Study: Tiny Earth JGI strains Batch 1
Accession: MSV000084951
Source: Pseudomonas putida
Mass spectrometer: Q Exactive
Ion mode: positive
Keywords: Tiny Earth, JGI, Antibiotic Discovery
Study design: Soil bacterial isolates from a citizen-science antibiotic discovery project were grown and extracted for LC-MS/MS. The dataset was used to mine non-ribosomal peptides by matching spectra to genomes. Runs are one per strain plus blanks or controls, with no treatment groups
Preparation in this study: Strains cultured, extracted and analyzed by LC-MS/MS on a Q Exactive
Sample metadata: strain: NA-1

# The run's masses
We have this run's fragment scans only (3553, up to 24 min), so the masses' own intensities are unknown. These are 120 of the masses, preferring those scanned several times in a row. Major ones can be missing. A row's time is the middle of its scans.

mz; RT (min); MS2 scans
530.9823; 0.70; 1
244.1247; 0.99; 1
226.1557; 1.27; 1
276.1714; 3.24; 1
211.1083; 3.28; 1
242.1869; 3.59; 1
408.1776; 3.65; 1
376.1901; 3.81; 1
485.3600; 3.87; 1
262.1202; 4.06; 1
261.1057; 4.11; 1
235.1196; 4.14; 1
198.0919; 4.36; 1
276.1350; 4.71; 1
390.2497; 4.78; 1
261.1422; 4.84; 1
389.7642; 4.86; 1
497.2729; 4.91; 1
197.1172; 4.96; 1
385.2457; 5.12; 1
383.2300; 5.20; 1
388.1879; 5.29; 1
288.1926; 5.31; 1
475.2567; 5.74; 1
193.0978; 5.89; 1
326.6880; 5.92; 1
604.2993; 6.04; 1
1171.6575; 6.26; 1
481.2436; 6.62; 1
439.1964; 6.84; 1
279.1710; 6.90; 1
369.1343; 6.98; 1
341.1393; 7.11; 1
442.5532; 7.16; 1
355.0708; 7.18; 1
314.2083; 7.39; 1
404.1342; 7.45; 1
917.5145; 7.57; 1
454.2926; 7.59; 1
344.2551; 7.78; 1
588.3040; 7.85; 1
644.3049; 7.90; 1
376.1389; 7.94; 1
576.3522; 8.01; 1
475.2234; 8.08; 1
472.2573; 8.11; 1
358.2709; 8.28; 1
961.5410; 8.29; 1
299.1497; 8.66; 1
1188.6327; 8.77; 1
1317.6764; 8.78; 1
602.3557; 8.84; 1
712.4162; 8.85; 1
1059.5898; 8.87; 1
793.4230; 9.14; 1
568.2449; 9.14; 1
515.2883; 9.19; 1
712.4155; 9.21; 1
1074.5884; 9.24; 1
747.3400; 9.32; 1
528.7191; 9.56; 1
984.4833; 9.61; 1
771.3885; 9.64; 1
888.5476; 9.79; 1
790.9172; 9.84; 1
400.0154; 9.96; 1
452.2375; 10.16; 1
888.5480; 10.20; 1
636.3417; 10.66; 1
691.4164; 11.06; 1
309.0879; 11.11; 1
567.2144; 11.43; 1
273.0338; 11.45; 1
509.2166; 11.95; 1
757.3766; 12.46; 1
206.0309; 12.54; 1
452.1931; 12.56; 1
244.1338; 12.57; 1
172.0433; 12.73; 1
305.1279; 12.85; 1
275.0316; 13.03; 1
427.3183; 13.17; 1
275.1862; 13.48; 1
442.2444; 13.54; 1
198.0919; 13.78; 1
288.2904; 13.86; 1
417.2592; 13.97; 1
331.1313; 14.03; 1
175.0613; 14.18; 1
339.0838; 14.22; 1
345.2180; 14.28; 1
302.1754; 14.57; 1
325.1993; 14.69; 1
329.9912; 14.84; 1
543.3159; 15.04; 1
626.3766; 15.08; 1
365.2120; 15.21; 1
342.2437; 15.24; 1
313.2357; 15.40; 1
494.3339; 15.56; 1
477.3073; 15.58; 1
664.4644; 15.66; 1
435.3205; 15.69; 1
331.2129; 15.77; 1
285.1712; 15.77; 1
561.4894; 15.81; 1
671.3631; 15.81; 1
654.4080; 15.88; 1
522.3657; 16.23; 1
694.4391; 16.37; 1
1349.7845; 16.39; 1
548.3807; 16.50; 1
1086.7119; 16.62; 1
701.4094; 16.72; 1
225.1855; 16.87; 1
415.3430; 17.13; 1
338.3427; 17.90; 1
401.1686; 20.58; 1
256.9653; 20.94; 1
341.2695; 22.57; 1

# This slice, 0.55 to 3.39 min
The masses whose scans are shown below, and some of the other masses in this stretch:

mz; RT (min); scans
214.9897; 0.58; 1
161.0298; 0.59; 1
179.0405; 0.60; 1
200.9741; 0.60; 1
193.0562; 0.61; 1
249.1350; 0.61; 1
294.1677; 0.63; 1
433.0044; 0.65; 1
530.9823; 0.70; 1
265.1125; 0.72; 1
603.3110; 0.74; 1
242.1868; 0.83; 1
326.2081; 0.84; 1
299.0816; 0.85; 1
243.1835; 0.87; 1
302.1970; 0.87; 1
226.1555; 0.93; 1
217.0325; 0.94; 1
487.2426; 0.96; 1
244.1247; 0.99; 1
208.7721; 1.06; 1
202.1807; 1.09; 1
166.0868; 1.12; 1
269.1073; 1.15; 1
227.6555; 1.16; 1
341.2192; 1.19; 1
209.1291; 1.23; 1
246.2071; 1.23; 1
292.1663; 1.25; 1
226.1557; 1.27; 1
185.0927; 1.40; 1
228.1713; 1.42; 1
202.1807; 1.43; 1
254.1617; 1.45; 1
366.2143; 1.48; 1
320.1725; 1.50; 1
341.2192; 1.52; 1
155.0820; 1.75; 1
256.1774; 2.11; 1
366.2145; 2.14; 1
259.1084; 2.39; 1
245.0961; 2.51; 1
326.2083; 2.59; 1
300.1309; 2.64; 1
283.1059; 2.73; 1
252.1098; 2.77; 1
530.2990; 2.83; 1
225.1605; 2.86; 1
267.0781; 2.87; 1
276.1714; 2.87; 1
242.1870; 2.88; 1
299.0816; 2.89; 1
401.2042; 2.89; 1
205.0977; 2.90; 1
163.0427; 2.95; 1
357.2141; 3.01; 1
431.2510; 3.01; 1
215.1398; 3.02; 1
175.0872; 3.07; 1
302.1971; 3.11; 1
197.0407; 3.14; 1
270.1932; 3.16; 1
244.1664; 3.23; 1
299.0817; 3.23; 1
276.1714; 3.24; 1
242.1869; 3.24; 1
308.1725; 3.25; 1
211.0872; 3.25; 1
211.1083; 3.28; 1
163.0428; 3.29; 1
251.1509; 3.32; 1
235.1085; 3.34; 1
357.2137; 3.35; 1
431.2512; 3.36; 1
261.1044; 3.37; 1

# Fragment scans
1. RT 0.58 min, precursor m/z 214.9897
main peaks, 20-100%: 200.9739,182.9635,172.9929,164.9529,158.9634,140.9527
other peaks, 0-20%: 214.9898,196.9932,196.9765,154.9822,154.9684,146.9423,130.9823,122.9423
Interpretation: Reads as inorganic or metal-containing ion. Confidence 0.65.

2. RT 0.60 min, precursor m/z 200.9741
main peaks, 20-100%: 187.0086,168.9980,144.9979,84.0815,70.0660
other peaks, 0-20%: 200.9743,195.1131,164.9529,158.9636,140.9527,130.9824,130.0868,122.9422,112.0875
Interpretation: Losses from the precursor: 2 H2O to 164.9529, C2H2O to 158.9636, C2H4O2 to 140.9527. Formula: undetermined. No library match.

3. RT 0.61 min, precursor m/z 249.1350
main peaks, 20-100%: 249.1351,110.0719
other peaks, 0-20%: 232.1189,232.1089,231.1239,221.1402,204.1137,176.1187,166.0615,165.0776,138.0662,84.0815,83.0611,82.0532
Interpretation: Ion formula C12H17N4O2+; adduct and structure open. Confidence 1.00.
Fragment ions: 249.1351 C12H17N4O2+ (precursor) | 232.1089 C12H14N3O2+ loss of NH3 | 204.1137 C11H14N3O+ loss of CH3NO | 176.1187 C10H14N3+ loss of C2H3NO2 | 166.0615 C7H8N3O2+ loss of C5H9N | 110.0719 C5H8N3+ | 84.0815 C5H10N+ | 83.0611 C4H7N2+

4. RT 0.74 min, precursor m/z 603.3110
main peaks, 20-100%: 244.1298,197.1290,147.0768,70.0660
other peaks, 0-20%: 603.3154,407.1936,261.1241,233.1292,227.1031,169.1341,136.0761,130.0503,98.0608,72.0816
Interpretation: By mass alone: 169.1341 C9H17N2O+, 147.0768 C5H11N2O3+, 136.0761 C8H10NO+, 130.0503 C5H8NO3+. Possible markers: 136.0761 (tyrosine immonium). Formula: undetermined. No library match.

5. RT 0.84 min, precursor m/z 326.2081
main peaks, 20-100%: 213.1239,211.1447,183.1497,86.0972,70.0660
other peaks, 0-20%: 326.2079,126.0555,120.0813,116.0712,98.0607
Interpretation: Tentatively Ile-Pro-Pro, CCC(C)C(N)C(=O)N1CCCC1C(=O)N1CCCC1C(=O)O or a related isomer (C16H27N3O4, [M+H]+). Confidence 0.57. Class: Polypeptides.
Fragment ions: 326.2079 C16H28N3O4+ (precursor) | 213.1239 C10H17N2O3+ | 211.1447 C11H19N2O2+ | 183.1497 C10H19N2O+ | 126.0555 C6H8NO2+ | 120.0813 C8H10N+ | 116.0712 C5H10NO2+ | 98.0607 C5H8NO+ | 86.0972 C5H12N+ | 70.0660 C4H8N+

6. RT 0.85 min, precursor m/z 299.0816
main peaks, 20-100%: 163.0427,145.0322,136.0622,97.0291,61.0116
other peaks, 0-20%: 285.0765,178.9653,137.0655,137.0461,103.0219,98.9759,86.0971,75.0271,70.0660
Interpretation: Ion formula C11H15N4O4S+; adduct and structure open. Confidence 1.00.
Fragment ions: 163.0427 C6H11O3S+ | 145.0322 C6H9O2S+ | 137.0461 C5H5N4O+ | 103.0219 C4H7OS+ | 98.9759 H3O4S+ | 97.0291 C5H5O2+ | 86.0971 C5H12N+ | 75.0271 C3H7S+ | 70.0660 C4H8N+ | 61.0116 C2H5S+

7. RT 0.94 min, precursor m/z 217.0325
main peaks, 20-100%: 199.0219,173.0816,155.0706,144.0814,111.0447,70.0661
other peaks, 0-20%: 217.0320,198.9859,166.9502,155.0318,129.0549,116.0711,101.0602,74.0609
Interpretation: Losses from the precursor: H2O to 199.0219. Formula: undetermined. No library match.

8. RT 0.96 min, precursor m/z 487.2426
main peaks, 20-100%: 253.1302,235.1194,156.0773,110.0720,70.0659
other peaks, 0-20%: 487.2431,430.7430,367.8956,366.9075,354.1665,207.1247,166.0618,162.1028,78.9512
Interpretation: Ion C22H31N8O5+, likely [M+H]+ of C22H30N8O5; structure open. Confidence 0.98.
Possible structures for C22H30N8O5 [M+H]+ (probability): O=C(O)C(Cc1cnc[nH]1)NC(=O)C1CCCN1C(=O)C(Cc1cnc[nH]1)NC(=O)C1CCCN1 (in silico): 0.19 | something else: 0.81
Fragment ions: 487.2431 C22H31N8O5+ (precursor) | 253.1302 C11H17N4O3+ | 235.1194 C11H15N4O2+ | 207.1247 C10H15N4O+ | 166.0618 C7H8N3O2+ | 162.1028 C9H12N3+ | 156.0773 C6H10N3O2+ | 110.0720 C5H8N3+ | 70.0659 C4H8N+

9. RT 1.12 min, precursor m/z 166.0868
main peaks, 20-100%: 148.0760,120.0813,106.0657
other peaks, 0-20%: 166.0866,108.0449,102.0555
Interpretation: Ion C9H12NO2+, likely [M+H]+ of C9H11NO2; structure open. Confidence 0.88.
Fragment ions: 166.0866 C9H12NO2+ (precursor) | 148.0760 C9H10NO+ loss of H2O | 120.0813 C8H10N+ loss of CH2O2 | 108.0449 C6H6NO+ loss of C3H6O | 106.0657 C7H8N+ loss of C2H4O2

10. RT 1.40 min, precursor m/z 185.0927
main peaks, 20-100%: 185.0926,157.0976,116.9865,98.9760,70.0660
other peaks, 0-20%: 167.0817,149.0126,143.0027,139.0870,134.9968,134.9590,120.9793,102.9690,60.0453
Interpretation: Ion C8H13N2O3+, likely [M+H]+ of C8H12N2O3; structure open. Confidence 0.94.
Possible structures for C8H12N2O3 [M+H]+ (probability): O=C1NC(CO)C(=O)N2CCCC12: 0.34 | something else: 0.66
Fragment ions: 185.0926 C8H13N2O3+ (precursor) | 167.0817 C8H11N2O2+ loss of H2O | 157.0976 C7H13N2O2+ loss of CO | 139.0870 C7H11N2O+ loss of CH2O2 | 70.0660 C4H8N+ | 60.0453 C2H6NO+

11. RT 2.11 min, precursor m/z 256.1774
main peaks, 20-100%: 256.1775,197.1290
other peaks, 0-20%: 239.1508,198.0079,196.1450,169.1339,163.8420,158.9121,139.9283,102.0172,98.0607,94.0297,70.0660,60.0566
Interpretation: Ion C11H22N5O2+, likely [M+H]+ of C11H21N5O2; structure open. Confidence 0.94.
Possible structures for C11H21N5O2 [M+H]+ (probability): CC(C)C1NC(=O)C(CCCNC(=N)N)NC1=O (in silico): 0.18 | something else: 0.82
Fragment ions: 256.1775 C11H22N5O2+ (precursor) | 239.1508 C11H19N4O2+ loss of NH3 | 197.1290 C10H17N2O2+ loss of CH5N3 | 169.1339 C9H17N2O+ loss of C2H5N3O

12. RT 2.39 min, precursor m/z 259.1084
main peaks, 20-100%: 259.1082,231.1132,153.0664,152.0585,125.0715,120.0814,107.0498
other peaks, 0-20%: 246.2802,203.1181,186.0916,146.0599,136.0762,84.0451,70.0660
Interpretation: Tentatively O=C1NC(Cc2ccc(O)cc2)C(=O)N2CCC=C12 or a related isomer (C14H14N2O3, [M+H]+). Confidence 0.51. Class: Carboxylic acids and derivatives.
Possible structures for C14H14N2O3 [M+H]+ (probability): O=C1NC(Cc2ccc(O)cc2)C(=O)N2CCC=C12: 0.36 | something else: 0.64
Fragment ions: 259.1082 C14H15N2O3+ (precursor) | 231.1132 C13H15N2O2+ loss of CO | 203.1181 C12H15N2O+ loss of C2O2 | 186.0916 C12H12NO+ loss of C2H3NO2 | 153.0664 C7H9N2O2+ | 152.0585 C7H8N2O2+• | 146.0599 C9H8NO+ | 136.0762 C8H10NO+ | 125.0715 C6H9N2O+ | 120.0814 C8H10N+ | 107.0498 C7H7O+ | 84.0451 C4H6NO+ | 70.0660 C4H8N+

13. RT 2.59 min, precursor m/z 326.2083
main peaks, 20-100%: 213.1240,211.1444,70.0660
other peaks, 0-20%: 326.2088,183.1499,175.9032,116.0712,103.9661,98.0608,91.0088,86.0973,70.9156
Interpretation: Tentatively Ile-Pro-Pro, CCC(C)C(N)C(=O)N1CCCC1C(=O)N1CCCC1C(=O)O or a related isomer (C16H27N3O4, [M+H]+). Confidence 0.57.
Fragment ions: 326.2088 C16H28N3O4+ (precursor) | 213.1240 C10H17N2O3+ | 211.1444 C11H19N2O2+ | 183.1499 C10H19N2O+ | 116.0712 C5H10NO2+ | 86.0973 C5H12N+ | 70.0660 C4H8N+

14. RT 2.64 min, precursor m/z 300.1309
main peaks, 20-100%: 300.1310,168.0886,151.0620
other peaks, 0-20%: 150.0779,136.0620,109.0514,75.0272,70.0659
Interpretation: Ion C11H18N5O5+, likely [M+H]+ of C11H17N5O5; structure open. Confidence 0.80.
Possible structures for C11H17N5O5 [M+H]+ (probability): CN1CN(C2OC(CO)C(O)C2O)c2nc(N)[nH]c(=O)c21: 0.07 | CC1(N)N=C2C(=NCN2C2OC(CO)C(O)C2O)C(=O)N1: 0.06 | NC1=NC(O)CNc2c1ncn2C1OC(CO)C(O)C1O: 0.05 | something else: 0.82
Fragment ions: 300.1310 C11H18N5O5+ (precursor) | 168.0886 C6H10N5O+ | 151.0620 C6H7N4O+

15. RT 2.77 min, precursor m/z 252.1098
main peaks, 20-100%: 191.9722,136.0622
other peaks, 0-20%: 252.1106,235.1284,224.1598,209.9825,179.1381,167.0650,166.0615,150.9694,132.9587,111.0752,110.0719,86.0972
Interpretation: Ion formula C10H14N5O3+; adduct and structure open. Confidence 0.98.
Possible structures for C10H13N5O3 [M+H]+ (probability): Deoxyadenosine, Nc1ncnc2c1ncn2C1CC(O)C(CO)O1: 0.05 | cordycepin, Nc1ncnc2c1ncn2C1OC(CO)CC1O: 0.05 | Oxetanocin A, Nc1ncnc2c1ncn2C1OC(CO)C1CO: 0.05 | something else: 0.85
Fragment ions: 252.1106 C10H14N5O3+ (precursor) | 136.0622 C5H6N5+ | 110.0719 C5H8N3+

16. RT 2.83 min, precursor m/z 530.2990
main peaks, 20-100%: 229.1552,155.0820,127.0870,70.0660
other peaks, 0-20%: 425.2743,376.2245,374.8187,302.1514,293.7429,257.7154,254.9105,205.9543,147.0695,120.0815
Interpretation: Tentatively CCC(C)C(NC(=O)C1CCCN1C(=O)C(Cc1ccccc1)NC(=O)C1CCCN1C(=O)CN)C(=O)O or a related isomer (C27H39N5O6, [M+H]+). Confidence 0.52.
Possible structures for C27H39N5O6 [M+H]+ (probability): CCC(C)C(NC(=O)C1CCCN1C(=O)C(Cc1ccccc1)NC(=O)C1CCCN1C(=O)CN)C(=O)O: 0.30 | CC(C)CC(NC(=O)C1CCCN1C(=O)C(Cc1ccccc1)NC(=O)C1CCCN1C(=O)CN)C(=O)O: 0.21 | something else: 0.49
Fragment ions: 376.2245 C20H30N3O4+ | 302.1514 C16H20N3O3+ | 229.1552 C11H21N2O3+ | 155.0820 C7H11N2O2+ | 127.0870 C6H11N2O+ | 120.0815 C8H10N+ | 70.0660 C4H8N+

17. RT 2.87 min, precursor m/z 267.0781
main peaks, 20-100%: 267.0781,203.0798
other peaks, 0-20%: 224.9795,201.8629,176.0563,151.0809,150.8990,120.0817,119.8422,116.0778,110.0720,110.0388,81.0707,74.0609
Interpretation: Ion C10H16N2NaO3S+, likely [M+Na]+ of C10H16N2O3S; structure open. Another ion of the same compound would help confirm this. Confidence 0.93.
Fragment ions: 267.0781 C10H16N2NaO3S+ (precursor) | 203.0798 C9H12N2NaO2+ loss of CH4OS | 120.0817 C8H10N+ | 81.0707 C6H9+ | 74.0609 C3H8NO+

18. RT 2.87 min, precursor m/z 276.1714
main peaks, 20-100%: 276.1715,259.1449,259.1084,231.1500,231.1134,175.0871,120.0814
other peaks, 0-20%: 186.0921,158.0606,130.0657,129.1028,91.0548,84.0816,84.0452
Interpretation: Tentative composition C15H22N3O2+. Confidence 0.58.
Possible structures for C15H21N3O2 [M+H]+ (probability): 3-(4-aminobutyl)-6-benzylpiperazine-2,5-dione, NCCCCC1NC(=O)C(Cc2ccccc2)NC1=O: 0.38 | something else: 0.62
Fragment ions: 276.1715 C15H22N3O2+ (precursor) | 259.1449 C15H19N2O2+ loss of NH3 | 231.1500 C14H19N2O+ loss of CH3NO | 231.1134 C13H15N2O2+ loss of C2H7N | 186.0921 C12H12NO+ loss of C3H10N2O | 175.0871 C10H11N2O+ | 158.0606 C10H8NO+ | 130.0657 C9H8N+ | 129.1028 C6H13N2O+ | 120.0814 C8H10N+ | 91.0548 C7H7+ | 84.0816 C5H10N+ | 84.0452 C4H6NO+

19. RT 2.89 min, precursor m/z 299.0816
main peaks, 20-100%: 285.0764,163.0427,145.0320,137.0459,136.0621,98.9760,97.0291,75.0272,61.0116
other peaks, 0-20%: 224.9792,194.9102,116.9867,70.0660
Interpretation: [M+H]+ of C11H14N4O4S; probably 5'-Methylthioinosine, CSCC1OC(n2cnc3c(=O)[nH]cnc32)C(O)C1O or a near isomer. Confidence 0.81.
Possible structures for C11H14N4O4S [M+H]+ (probability): 5'-Methylthioinosine, CSCC1OC(n2cnc3c(=O)[nH]cnc32)C(O)C1O: 0.37 | something else: 0.63
Fragment ions: 163.0427 C6H11O3S+ | 145.0320 C6H9O2S+ | 137.0459 C5H5N4O+ | 98.9760 H3O4S+ | 97.0291 C5H5O2+ | 75.0272 C3H7S+ | 70.0660 C4H8N+ | 61.0116 C2H5S+

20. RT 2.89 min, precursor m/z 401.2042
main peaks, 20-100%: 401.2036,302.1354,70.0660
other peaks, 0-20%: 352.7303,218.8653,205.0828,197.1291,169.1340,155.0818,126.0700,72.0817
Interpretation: Ion C17H29N4O7+, likely [M+H]+ of C17H28N4O7; structure open. Confidence 0.98. Class: Polypeptides.
Possible structures for C17H28N4O7 [M+H]+ (probability): CC(C)C(N)C(=O)N1CCCC1C(=O)NCC(=O)NC(CCC(=O)O)C(=O)O (in silico): 0.20 | something else: 0.80
Fragment ions: 401.2036 C17H29N4O7+ (precursor) | 302.1354 C12H20N3O6+ loss of C5H9NO | 205.0828 C7H13N2O5+ | 197.1291 C10H17N2O2+ | 169.1340 C9H17N2O+ | 155.0818 C7H11N2O2+ | 72.0817 C4H10N+ | 70.0660 C4H8N+

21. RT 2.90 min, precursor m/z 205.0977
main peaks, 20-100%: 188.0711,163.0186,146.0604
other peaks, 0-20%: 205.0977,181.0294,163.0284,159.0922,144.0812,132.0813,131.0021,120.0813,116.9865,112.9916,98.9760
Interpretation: Ion C11H13N2O2+, likely [M+H]+ of C11H12N2O2; structure open. Confidence 0.83.
Possible structures for C11H12N2O2 [M+H]+ (probability): 2-(1H-indol-3-ylmethylamino)acetic acid, O=C(O)CNCc1c[nH]c2ccccc12: 0.20 | Tryptophan, NC(Cc1c[nH]c2ccccc12)C(=O)O: 0.15 | something else: 0.65
Fragment ions: 205.0977 C11H13N2O2+ (precursor) | 188.0711 C11H10NO2+ loss of NH3 | 159.0922 C10H11N2+ loss of CH2O2 | 146.0604 C9H8NO+ loss of C2H5NO | 144.0812 C10H10N+ loss of CH3NO2 | 132.0813 C9H10N+ loss of C2H3NO2 | 120.0813 C8H10N+ loss of C3H3NO2

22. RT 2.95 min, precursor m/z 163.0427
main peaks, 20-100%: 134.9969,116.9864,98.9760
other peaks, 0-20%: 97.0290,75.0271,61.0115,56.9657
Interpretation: Tentative composition C6H11O3S+. Some main peaks are unassigned, so the spectrum may be mixed.

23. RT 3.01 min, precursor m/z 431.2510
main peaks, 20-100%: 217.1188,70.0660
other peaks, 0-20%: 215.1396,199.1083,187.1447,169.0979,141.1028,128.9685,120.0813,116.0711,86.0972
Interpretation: Ion C19H35N4O7+, likely [M+H]+ of C19H34N4O7; structure open. Confidence 0.99.
Possible structures for C19H34N4O7 [M+H]+ (probability): CCC(C)C(N)C(=O)NC(C(=O)N1CCCC1C(=O)NC(C(=O)O)C(C)O)C(C)O (in silico): 0.20 | something else: 0.80
Fragment ions: 217.1188 C9H17N2O4+ | 187.1447 C9H19N2O2+ | 86.0972 C5H12N+ | 70.0660 C4H8N+

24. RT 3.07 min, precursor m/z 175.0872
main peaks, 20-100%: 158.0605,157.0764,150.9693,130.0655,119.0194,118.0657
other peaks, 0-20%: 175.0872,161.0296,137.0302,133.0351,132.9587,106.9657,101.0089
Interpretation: Ion formula C10H11N2O+; adduct and structure open. Possibly formed in the source. Confidence 0.92.
Fragment ions: 175.0872 C10H11N2O+ (precursor) | 158.0605 C10H8NO+ loss of NH3 | 157.0764 C10H9N2+ loss of H2O | 130.0655 C9H8N+ loss of CH3NO | 118.0657 C8H8N+ loss of C2H3NO

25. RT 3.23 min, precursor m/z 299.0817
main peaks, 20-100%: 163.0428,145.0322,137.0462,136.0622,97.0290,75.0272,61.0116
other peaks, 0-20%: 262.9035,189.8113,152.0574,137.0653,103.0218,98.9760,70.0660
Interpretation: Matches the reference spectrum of 5'-Methylthioinosine. Formula C11H14N4O4S, ion [M+H]+, structure CSCC1OC(n2cnc3c(=O)nc[nH]c32)C(O)C1O. Stereochemistry is not determined.
Fragment ions: 163.0428 C6H11O3S+ | 145.0322 C6H9O2S+ | 137.0462 C5H5N4O+ | 103.0218 C4H7OS+ | 97.0290 C5H5O2+ | 75.0272 C3H7S+ | 61.0116 C2H5S+

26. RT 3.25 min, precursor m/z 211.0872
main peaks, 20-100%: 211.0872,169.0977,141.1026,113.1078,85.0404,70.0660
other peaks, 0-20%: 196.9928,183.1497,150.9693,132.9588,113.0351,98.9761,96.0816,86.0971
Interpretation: Ion formula C13H11N2O+; adduct and structure open. Possibly formed in the source.

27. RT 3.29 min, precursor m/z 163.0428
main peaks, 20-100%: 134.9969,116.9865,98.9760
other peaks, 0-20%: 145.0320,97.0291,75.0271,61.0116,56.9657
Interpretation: Tentative composition C6H11O3S+. Some main peaks are unassigned, so the spectrum may be mixed.

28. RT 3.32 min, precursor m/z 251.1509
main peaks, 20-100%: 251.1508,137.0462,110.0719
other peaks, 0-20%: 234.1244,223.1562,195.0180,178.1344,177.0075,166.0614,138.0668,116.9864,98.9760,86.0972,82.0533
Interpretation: Ion C12H19N4O2+, likely [M+H]+ of C12H18N4O2; structure open. Confidence 0.90.
Possible structures for C12H18N4O2 [M+H]+ (probability): Cyclo(histidyl-leucyl), CC(C)CC1NC(=O)C(Cc2cnc[nH]2)NC1=O: 0.20 | something else: 0.80
Fragment ions: 251.1508 C12H19N4O2+ (precursor) | 234.1244 C12H16N3O2+ loss of NH3 | 223.1562 C11H19N4O+ loss of CO | 178.1344 C10H16N3+ loss of C2H3NO2 | 166.0614 C7H8N3O2+ loss of C5H11N | 138.0668 C6H8N3O+ | 137.0462 C5H5N4O+ | 110.0719 C5H8N3+ | 86.0972 C5H12N+

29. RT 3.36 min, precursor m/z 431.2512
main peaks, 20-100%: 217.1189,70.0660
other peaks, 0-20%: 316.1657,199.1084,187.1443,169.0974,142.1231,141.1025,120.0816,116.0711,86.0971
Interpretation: Ion C19H35N4O7+, likely [M+H]+ of C19H34N4O7; structure open. Confidence 0.98.
Possible structures for C19H34N4O7 [M+H]+ (probability): CCC(C)C(N)C(=O)NC(C(=O)N1CCCC1C(=O)NC(C(=O)O)C(C)O)C(C)O (in silico): 0.20 | something else: 0.80
Fragment ions: 217.1189 C9H17N2O4+ | 187.1443 C9H19N2O2+ | 169.0974 C8H13N2O2+ | 141.1025 C7H13N2O+ | 120.0816 C8H10N+ | 86.0971 C5H12N+ | 70.0660 C4H8N+

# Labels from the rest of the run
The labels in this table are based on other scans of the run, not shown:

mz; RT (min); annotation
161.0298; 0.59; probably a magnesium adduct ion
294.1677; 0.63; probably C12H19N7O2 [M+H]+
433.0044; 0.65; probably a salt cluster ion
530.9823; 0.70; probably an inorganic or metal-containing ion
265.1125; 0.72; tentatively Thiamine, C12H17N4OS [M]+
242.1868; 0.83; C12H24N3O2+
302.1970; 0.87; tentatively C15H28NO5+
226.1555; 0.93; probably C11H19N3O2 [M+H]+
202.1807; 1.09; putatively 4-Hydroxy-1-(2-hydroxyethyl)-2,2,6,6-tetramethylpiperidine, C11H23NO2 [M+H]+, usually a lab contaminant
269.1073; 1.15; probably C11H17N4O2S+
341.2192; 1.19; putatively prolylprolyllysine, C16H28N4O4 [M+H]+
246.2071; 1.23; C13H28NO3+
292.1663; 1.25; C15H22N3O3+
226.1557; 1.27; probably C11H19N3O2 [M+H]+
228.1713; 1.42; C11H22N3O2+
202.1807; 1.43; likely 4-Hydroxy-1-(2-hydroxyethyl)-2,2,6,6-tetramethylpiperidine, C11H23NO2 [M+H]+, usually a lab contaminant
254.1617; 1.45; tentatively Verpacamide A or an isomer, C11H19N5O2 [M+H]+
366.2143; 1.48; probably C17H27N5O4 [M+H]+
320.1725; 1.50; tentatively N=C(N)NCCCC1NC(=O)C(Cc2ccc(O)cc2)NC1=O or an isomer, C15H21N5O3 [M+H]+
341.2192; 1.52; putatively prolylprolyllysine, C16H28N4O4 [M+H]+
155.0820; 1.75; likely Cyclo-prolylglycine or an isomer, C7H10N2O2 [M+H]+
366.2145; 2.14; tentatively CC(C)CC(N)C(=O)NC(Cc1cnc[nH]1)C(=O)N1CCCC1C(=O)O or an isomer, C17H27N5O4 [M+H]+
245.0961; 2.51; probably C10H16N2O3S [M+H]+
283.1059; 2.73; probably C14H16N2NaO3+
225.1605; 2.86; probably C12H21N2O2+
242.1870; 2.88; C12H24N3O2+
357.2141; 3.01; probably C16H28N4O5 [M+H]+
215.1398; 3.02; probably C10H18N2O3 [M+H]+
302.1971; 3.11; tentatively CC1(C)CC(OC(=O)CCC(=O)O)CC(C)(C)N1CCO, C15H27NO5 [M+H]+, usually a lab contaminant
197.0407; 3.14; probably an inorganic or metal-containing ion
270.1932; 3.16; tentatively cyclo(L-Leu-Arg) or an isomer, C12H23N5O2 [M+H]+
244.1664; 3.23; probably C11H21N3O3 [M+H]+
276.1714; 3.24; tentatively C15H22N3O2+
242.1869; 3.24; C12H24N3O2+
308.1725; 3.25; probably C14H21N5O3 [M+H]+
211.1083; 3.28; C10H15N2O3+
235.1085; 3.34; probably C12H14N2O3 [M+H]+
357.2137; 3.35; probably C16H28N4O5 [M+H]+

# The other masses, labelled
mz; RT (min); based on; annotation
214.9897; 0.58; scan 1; probably an inorganic or metal-containing ion
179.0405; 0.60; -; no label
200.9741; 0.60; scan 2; no label
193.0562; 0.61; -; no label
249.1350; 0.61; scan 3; C12H17N4O2+
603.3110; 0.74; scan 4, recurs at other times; no label (perhaps background, or a peak's tail)
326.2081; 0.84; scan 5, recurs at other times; tentatively Ile-Pro-Pro or an isomer, C16H27N3O4 [M+H]+ (perhaps background, or a peak's tail)
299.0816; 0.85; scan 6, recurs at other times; C11H15N4O4S+ (perhaps background, or a peak's tail)
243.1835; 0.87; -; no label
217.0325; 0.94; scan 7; no label
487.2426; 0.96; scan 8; probably C22H30N8O5 [M+H]+
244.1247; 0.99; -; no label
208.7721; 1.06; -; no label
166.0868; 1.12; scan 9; probably C9H11NO2 [M+H]+
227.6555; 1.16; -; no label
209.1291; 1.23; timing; probably [M+H-NH3]+ of the molecule that gives 226.1557 (C11H19N3O2)
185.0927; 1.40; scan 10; probably C8H12N2O3 [M+H]+
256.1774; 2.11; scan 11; probably C11H21N5O2 [M+H]+
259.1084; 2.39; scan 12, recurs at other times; tentatively O=C1NC(Cc2ccc(O)cc2)C(=O)N2CCC=C12 or an isomer, C14H14N2O3 [M+H]+ (perhaps background, or a peak's tail)
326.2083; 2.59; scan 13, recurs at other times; tentatively Ile-Pro-Pro or an isomer, C16H27N3O4 [M+H]+ (perhaps background, or a peak's tail)
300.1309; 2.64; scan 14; probably C11H17N5O5 [M+H]+
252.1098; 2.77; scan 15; C10H14N5O3+
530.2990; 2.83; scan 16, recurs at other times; tentatively CCC(C)C(NC(=O)C1CCCN1C(=O)C(Cc1ccccc1)NC(=O)C1CCCN1C(=O)CN)C(=O)O or an isomer, C27H39N5O6 [M+H]+ (perhaps background, or a peak's tail)
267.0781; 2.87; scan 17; probably C10H16N2O3S [M+Na]+
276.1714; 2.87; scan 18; tentatively C15H22N3O2+
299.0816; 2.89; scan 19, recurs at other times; likely 5'-Methylthioinosine or an isomer, C11H14N4O4S [M+H]+ (perhaps background, or a peak's tail)
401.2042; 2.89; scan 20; probably C17H28N4O7 [M+H]+
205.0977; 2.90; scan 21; probably C11H12N2O2 [M+H]+
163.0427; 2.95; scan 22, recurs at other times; tentatively C6H11O3S+ (the spectrum may be mixed) (perhaps background, or a peak's tail)
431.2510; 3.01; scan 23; probably C19H34N4O7 [M+H]+
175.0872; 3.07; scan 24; probably C10H11N2O+
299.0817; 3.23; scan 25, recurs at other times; putatively 5'-Methylthioinosine, C11H14N4O4S [M+H]+ (perhaps background, or a peak's tail)
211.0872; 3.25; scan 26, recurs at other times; probably C13H11N2O+ (perhaps background, or a peak's tail)
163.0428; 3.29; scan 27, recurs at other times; tentatively C6H11O3S+ (the spectrum may be mixed) (perhaps background, or a peak's tail)
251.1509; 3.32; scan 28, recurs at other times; probably C12H18N4O2 [M+H]+ (perhaps background, or a peak's tail)
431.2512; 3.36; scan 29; probably C19H34N4O7 [M+H]+
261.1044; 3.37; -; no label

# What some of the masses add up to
- At 1.27 min, 2 masses probably come from one molecule, C11H19N3O2: 226.1557 [M+H]+ and 209.1291 [M+H-NH3]+.